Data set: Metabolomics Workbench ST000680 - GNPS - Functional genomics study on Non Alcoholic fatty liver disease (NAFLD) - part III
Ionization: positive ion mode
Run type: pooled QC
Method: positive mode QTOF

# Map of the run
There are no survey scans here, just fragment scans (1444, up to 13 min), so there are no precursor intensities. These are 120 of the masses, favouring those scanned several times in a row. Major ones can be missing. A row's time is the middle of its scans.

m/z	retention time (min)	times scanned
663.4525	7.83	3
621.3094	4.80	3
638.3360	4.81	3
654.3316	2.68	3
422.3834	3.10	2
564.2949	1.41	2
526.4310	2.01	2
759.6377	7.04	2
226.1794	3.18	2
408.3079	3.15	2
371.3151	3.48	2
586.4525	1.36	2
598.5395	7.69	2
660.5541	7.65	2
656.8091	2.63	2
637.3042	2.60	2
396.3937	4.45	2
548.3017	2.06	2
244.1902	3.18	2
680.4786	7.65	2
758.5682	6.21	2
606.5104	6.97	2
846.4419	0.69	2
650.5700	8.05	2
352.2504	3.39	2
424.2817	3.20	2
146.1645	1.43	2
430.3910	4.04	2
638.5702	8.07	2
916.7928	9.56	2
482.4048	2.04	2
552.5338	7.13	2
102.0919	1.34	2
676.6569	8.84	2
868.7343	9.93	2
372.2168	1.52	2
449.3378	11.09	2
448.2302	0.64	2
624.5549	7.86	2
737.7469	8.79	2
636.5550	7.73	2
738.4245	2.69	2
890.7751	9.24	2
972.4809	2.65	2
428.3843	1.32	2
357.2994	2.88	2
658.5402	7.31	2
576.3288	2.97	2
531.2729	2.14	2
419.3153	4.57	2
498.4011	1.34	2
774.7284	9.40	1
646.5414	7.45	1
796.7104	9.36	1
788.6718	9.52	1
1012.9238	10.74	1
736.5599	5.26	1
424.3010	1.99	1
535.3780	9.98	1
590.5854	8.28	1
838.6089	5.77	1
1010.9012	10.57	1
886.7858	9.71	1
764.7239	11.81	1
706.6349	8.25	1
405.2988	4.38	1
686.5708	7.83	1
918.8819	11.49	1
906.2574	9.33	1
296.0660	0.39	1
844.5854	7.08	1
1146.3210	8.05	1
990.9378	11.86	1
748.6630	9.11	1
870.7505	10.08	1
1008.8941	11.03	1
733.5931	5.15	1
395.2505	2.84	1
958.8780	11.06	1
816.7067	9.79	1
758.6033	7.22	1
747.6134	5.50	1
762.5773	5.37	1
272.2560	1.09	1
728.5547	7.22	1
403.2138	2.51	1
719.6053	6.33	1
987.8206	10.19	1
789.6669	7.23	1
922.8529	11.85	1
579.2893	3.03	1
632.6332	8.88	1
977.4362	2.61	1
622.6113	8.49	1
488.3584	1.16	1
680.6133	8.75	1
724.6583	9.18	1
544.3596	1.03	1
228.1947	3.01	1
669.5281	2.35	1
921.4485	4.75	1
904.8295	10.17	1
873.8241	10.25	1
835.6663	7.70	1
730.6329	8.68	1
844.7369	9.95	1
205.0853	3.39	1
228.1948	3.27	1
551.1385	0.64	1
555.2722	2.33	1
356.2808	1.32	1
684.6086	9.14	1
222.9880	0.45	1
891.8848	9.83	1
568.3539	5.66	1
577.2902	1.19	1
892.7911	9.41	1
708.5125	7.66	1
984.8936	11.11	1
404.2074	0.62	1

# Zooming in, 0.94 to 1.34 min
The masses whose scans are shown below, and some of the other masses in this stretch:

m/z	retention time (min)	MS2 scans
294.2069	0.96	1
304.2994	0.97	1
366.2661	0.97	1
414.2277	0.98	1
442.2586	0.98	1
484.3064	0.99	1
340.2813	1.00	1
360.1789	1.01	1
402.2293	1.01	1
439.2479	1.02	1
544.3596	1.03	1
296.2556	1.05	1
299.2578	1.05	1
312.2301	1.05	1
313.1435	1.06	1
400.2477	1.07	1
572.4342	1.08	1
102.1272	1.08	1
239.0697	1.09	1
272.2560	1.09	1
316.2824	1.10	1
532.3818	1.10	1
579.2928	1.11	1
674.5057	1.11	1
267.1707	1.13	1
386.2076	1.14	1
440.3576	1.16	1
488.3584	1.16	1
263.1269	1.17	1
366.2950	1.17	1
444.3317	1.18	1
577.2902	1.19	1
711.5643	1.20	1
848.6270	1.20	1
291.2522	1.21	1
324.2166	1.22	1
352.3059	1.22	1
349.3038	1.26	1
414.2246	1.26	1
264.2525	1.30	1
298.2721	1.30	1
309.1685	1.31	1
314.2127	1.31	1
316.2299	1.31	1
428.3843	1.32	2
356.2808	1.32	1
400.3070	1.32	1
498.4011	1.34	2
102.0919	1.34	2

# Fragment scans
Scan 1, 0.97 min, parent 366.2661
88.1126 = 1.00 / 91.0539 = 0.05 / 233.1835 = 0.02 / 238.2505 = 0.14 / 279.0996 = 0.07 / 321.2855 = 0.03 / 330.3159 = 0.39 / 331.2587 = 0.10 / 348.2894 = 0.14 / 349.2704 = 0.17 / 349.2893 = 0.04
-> Fragments with one fitting formula: 91.0539 C7H7+, 88.1126 C5H14N+. No confident formula. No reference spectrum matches.

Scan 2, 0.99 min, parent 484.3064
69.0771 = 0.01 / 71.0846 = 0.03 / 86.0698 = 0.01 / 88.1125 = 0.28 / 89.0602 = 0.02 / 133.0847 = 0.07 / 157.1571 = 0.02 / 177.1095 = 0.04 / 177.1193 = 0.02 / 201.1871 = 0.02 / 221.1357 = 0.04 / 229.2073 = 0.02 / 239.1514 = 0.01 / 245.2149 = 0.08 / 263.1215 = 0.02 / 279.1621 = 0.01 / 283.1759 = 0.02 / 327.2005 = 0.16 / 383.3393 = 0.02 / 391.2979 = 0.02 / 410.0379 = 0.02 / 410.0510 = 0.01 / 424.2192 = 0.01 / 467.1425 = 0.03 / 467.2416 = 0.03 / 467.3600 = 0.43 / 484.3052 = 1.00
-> Fragments with one fitting formula: 89.0602 C4H9O2+, 88.1125 C5H14N+, 71.0846 C5H11+. No confident formula. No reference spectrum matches.

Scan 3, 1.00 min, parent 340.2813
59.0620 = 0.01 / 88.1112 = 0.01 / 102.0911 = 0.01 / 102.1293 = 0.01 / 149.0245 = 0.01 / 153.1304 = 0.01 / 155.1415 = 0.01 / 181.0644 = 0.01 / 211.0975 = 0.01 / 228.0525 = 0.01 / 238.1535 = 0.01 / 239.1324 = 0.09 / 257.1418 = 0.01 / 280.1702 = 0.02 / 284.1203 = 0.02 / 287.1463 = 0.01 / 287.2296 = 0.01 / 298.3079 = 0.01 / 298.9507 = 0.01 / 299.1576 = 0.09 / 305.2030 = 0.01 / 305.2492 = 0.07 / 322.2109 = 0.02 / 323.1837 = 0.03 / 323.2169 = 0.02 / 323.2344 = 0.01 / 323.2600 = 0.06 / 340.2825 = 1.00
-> Fragments with one fitting formula: 88.1112 C5H14N+. No confident formula. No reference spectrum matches.

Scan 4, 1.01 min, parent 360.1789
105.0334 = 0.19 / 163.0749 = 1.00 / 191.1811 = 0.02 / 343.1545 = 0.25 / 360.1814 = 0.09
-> Tentatively Di(propylene glycol) dibenzoate, CC(COCC(C)OC(=O)c1ccccc1)OC(=O)c1ccccc1 or a related isomer (C20H22O5, [M+NH4]+).
Peak assignments: 105.0334: C7H5O+; 163.0749: C10H11O2+; 343.1545: C20H23O5+; 360.1814: precursor
Chance of each structure for C20H22O5 [M+NH4]+: Di(propylene glycol) dibenzoate, CC(COCC(C)OC(=O)c1ccccc1)OC(=O)c1ccccc1 40%; 3-(3-benzoyloxypropoxy)propyl benzoate, O=C(OCCCOCCCOC(=O)c1ccccc1)c1ccccc1 8%; 2-(2-benzoyloxypropoxy)propyl benzoate, CC(COC(=O)c1ccccc1)OCC(C)OC(=O)c1ccccc1 4%; 2-(1-benzoyloxypropan-2-yloxy)propyl benzoate, CC(COC(=O)c1ccccc1)OC(C)COC(=O)c1ccccc1 3%; something else 45%

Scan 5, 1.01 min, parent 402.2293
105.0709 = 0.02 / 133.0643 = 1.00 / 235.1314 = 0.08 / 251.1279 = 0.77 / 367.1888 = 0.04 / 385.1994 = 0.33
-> Ranked ion formulas (unconfirmed): C23H32NO5+, score 0.40. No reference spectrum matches.

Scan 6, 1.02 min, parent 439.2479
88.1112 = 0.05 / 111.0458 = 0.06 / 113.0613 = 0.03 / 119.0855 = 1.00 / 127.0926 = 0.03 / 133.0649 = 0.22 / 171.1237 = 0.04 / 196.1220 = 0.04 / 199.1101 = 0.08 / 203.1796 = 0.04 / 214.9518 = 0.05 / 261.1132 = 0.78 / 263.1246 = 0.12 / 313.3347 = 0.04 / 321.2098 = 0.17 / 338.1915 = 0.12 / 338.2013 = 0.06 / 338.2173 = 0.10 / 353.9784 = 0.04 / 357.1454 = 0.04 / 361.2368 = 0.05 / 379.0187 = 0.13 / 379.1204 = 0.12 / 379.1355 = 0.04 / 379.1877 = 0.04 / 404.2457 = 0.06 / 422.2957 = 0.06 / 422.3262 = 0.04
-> Fragments with one fitting formula: 119.0855 C9H11+, 88.1112 C5H14N+. No confident formula. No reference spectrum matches.

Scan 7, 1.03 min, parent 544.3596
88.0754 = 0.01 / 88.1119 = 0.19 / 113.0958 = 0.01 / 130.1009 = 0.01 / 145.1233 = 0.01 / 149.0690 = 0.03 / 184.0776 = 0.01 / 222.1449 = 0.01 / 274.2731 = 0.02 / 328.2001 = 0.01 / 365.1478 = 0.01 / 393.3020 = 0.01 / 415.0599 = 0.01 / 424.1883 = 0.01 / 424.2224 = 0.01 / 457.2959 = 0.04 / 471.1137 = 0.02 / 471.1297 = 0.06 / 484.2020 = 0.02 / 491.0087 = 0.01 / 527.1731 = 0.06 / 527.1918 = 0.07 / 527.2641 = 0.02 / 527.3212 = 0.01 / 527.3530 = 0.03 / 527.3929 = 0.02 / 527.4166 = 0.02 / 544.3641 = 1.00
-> Fragments with one fitting formula: 88.1119 C5H14N+, 88.0754 C4H10NO+. No confident formula. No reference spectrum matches.

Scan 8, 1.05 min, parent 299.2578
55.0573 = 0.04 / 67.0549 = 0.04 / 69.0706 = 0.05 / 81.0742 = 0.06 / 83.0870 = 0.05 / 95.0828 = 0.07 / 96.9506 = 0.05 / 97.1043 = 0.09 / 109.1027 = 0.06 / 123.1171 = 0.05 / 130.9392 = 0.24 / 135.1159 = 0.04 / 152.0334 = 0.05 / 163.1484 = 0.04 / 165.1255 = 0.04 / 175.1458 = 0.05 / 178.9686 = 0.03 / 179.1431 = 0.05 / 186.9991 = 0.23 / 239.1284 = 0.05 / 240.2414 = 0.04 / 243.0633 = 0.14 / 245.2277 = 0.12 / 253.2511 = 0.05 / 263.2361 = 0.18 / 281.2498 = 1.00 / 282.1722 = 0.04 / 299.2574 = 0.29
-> Ion formula C18H35O3+; adduct and structure open. A better scan would help confirm this.

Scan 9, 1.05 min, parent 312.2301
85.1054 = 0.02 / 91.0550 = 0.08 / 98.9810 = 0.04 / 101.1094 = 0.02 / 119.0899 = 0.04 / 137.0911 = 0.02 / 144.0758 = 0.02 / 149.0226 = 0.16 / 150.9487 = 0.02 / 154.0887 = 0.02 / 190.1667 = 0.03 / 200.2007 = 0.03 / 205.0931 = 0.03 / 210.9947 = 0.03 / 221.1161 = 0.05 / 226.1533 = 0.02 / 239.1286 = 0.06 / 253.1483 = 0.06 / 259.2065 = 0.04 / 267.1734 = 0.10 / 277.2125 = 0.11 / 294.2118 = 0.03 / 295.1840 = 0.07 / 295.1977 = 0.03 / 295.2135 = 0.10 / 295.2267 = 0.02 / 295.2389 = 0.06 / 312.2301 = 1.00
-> Precursor loses C2H7N to 267.1734. Fragments with one fitting formula: 91.0550 C7H7+. Often a marker: 91.0550 (benzyl or tropylium); isomers are possible. No confident formula. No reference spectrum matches.

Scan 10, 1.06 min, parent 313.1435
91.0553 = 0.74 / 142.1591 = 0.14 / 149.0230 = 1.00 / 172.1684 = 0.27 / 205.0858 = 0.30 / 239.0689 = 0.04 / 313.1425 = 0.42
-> [M+H]+ of C19H20O4; probably Benzyl butyl phthalate, CCCCOC(=O)c1ccccc1C(=O)OCc1ccccc1 or a near isomer. Likely class: Benzene and substituted derivatives.
Peak assignments: 91.0553: C7H7+; 149.0230: C8H5O3+; 205.0858: C12H13O3+; 313.1425: precursor
Chance of each structure for C19H20O4 [M+H]+: Benzyl butyl phthalate, CCCCOC(=O)c1ccccc1C(=O)OCc1ccccc1 47%; something else 53%

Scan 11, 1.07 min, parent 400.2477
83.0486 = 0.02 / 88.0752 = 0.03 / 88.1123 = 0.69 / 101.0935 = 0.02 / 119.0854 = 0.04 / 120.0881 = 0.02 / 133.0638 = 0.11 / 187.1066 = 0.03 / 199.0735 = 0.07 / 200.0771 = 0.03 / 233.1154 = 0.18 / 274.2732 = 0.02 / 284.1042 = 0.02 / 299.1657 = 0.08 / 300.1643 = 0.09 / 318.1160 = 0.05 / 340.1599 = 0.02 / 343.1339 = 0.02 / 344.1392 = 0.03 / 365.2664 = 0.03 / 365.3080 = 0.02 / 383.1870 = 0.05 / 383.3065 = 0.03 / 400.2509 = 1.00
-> Fragments with one fitting formula: 119.0854 C9H11+, 88.1123 C5H14N+. No confident formula. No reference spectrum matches.

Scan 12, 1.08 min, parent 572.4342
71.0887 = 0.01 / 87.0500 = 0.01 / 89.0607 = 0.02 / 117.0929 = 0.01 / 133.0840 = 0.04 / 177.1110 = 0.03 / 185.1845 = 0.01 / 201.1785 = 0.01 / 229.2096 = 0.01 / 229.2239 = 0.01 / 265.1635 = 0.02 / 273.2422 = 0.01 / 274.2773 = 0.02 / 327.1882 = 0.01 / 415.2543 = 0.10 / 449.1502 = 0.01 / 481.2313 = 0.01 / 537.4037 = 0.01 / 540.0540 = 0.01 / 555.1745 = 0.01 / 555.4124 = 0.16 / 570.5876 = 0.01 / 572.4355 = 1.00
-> Likely formula C28H58O10 ([M+NH4]+, ion C28H62NO10+). Likely class: Organooxygen compounds.
Peak assignments: 89.0607: C4H9O2+; 177.1110: C8H17O4+; 265.1635: C12H25O6+; 273.2422: C16H33O3+; 415.2543: C18H39O10+; 555.4124: C28H59O10+; 572.4355: precursor
Chance of each structure for C28H58O10 [M+NH4]+: CCCCCCCCCCOCCOCCOCCOCCOCCOCCOCCOCCOCCO 52%; CC(C)CCCCCCCOCCOCCOCCOCCOCCOCCOCCOCCOCCO 6%; something else 42%

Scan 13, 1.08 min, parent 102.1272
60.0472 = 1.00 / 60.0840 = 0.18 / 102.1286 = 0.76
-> Ion formula probably C6H16N+.

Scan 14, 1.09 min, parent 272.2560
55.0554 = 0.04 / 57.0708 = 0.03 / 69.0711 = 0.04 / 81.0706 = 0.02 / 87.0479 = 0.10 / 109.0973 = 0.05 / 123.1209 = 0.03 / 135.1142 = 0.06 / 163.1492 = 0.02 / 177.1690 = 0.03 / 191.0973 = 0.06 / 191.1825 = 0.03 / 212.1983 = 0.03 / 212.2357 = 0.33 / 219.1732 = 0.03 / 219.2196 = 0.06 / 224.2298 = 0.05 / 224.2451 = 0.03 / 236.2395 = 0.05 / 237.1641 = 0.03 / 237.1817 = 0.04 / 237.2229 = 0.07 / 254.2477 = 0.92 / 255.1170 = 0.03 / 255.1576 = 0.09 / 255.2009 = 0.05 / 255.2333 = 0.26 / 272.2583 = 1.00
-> Likely formula C16H33NO2 ([M+H]+, ion C16H34NO2+).
Peak assignments: 55.0554: C4H7+; 212.2357: C14H30N+; 237.2229: C16H29O+; 254.2477: C16H32NO+; 255.2333: C16H31O2+; 272.2583: precursor

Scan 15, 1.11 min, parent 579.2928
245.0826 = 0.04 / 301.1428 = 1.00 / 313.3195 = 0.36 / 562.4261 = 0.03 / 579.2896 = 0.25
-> Ion formula probably C32H44NaO8+. A better scan would help confirm this.

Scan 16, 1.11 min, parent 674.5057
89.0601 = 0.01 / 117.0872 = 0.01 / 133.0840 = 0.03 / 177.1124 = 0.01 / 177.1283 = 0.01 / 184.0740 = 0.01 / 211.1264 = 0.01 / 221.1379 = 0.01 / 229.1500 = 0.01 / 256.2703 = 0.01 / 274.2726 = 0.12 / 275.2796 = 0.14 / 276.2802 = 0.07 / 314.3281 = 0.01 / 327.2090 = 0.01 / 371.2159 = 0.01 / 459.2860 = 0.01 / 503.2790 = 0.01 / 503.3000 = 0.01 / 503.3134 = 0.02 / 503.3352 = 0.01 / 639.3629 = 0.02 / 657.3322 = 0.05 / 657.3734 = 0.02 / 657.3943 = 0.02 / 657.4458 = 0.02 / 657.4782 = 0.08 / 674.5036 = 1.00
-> Precursor loses NH3 to 657.4782. Fragments with one fitting formula: 89.0601 C4H9O2+. No confident formula. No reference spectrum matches.

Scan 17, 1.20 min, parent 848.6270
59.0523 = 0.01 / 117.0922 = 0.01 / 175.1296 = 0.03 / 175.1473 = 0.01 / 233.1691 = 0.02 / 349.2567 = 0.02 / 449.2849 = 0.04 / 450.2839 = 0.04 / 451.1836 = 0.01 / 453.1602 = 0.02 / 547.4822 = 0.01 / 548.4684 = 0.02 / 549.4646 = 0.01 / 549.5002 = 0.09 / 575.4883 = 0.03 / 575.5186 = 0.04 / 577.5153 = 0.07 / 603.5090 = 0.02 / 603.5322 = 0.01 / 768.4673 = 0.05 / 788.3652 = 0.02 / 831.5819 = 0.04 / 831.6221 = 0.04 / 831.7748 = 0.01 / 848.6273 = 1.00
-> Ion formula probably C42H90NO15+. This spectrum alone may not be enough to confirm it.

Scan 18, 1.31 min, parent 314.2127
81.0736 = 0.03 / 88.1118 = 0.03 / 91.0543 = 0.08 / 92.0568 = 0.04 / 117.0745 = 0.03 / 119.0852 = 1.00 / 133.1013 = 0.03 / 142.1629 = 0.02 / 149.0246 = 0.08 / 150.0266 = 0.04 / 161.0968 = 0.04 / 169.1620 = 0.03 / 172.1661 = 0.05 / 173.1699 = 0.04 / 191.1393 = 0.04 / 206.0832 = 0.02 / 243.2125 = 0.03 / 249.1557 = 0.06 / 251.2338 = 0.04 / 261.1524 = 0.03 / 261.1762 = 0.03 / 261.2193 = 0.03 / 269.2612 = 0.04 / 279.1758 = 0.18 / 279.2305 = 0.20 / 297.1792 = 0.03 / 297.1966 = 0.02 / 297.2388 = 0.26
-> Precursor loses H2O + NH3 to 279.1758. Fragments with one fitting formula: 119.0852 C9H11+, 91.0543 C7H7+. Ranked ion formulas (unconfirmed): C20H28NO2+, score 0.21. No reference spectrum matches.

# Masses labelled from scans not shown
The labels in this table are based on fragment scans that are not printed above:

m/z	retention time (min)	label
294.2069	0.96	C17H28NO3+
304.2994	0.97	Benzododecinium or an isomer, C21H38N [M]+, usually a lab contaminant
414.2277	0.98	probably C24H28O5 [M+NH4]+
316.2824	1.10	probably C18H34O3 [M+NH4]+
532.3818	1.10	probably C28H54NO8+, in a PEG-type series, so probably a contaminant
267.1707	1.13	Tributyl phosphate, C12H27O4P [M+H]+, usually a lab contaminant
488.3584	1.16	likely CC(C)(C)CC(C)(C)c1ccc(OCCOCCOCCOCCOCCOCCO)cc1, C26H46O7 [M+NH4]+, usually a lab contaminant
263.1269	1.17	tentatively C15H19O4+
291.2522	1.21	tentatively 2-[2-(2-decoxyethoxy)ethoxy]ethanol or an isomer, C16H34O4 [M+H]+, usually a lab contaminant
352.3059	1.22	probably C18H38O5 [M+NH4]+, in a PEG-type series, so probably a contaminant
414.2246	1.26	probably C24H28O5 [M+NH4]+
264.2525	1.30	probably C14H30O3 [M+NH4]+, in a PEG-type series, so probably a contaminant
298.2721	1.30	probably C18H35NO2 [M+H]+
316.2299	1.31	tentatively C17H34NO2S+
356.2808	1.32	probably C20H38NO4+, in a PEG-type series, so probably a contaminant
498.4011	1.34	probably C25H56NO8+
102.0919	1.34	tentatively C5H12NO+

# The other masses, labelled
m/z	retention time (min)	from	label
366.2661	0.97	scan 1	unknown
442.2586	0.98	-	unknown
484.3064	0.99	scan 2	unknown
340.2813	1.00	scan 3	unknown
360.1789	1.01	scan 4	tentatively Di(propylene glycol) dibenzoate or an isomer, C20H22O5 [M+NH4]+, usually a lab contaminant
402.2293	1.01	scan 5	unknown
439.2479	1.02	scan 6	unknown
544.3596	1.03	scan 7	unknown
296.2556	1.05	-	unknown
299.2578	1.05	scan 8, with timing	probably [M+H]+ of the molecule that gives 316.2824 (C18H34O3)
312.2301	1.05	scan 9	unknown
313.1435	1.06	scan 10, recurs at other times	likely Benzyl butyl phthalate or an isomer, C19H20O4 [M+H]+, usually a lab contaminant (perhaps background, or a peak's tail)
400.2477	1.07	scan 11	unknown
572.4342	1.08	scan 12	probably C28H58O10 [M+NH4]+
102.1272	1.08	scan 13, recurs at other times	tentatively C6H16N+ (perhaps background, or a peak's tail)
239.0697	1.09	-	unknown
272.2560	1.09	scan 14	probably C16H33NO2 [M+H]+
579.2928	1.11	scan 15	tentatively C32H44NaO8+
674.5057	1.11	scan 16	unknown
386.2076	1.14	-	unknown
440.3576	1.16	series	likely a PEG-type polymer or detergent, in a series 44.026 Da apart in neutral mass
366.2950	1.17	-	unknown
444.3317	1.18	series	likely a PEG-type polymer or detergent, in a series 44.026 Da apart in neutral mass
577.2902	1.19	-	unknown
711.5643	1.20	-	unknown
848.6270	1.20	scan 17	tentatively C42H90NO15+
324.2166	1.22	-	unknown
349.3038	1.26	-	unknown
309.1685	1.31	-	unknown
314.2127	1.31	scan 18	unknown
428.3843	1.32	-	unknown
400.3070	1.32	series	likely a PEG-type polymer or detergent, in a series 44.026 Da apart in neutral mass

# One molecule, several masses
- At 1.10 min, 2 masses probably come from one molecule, C18H34O3: 316.2824 [M+NH4]+ and 299.2578 [M+H]+.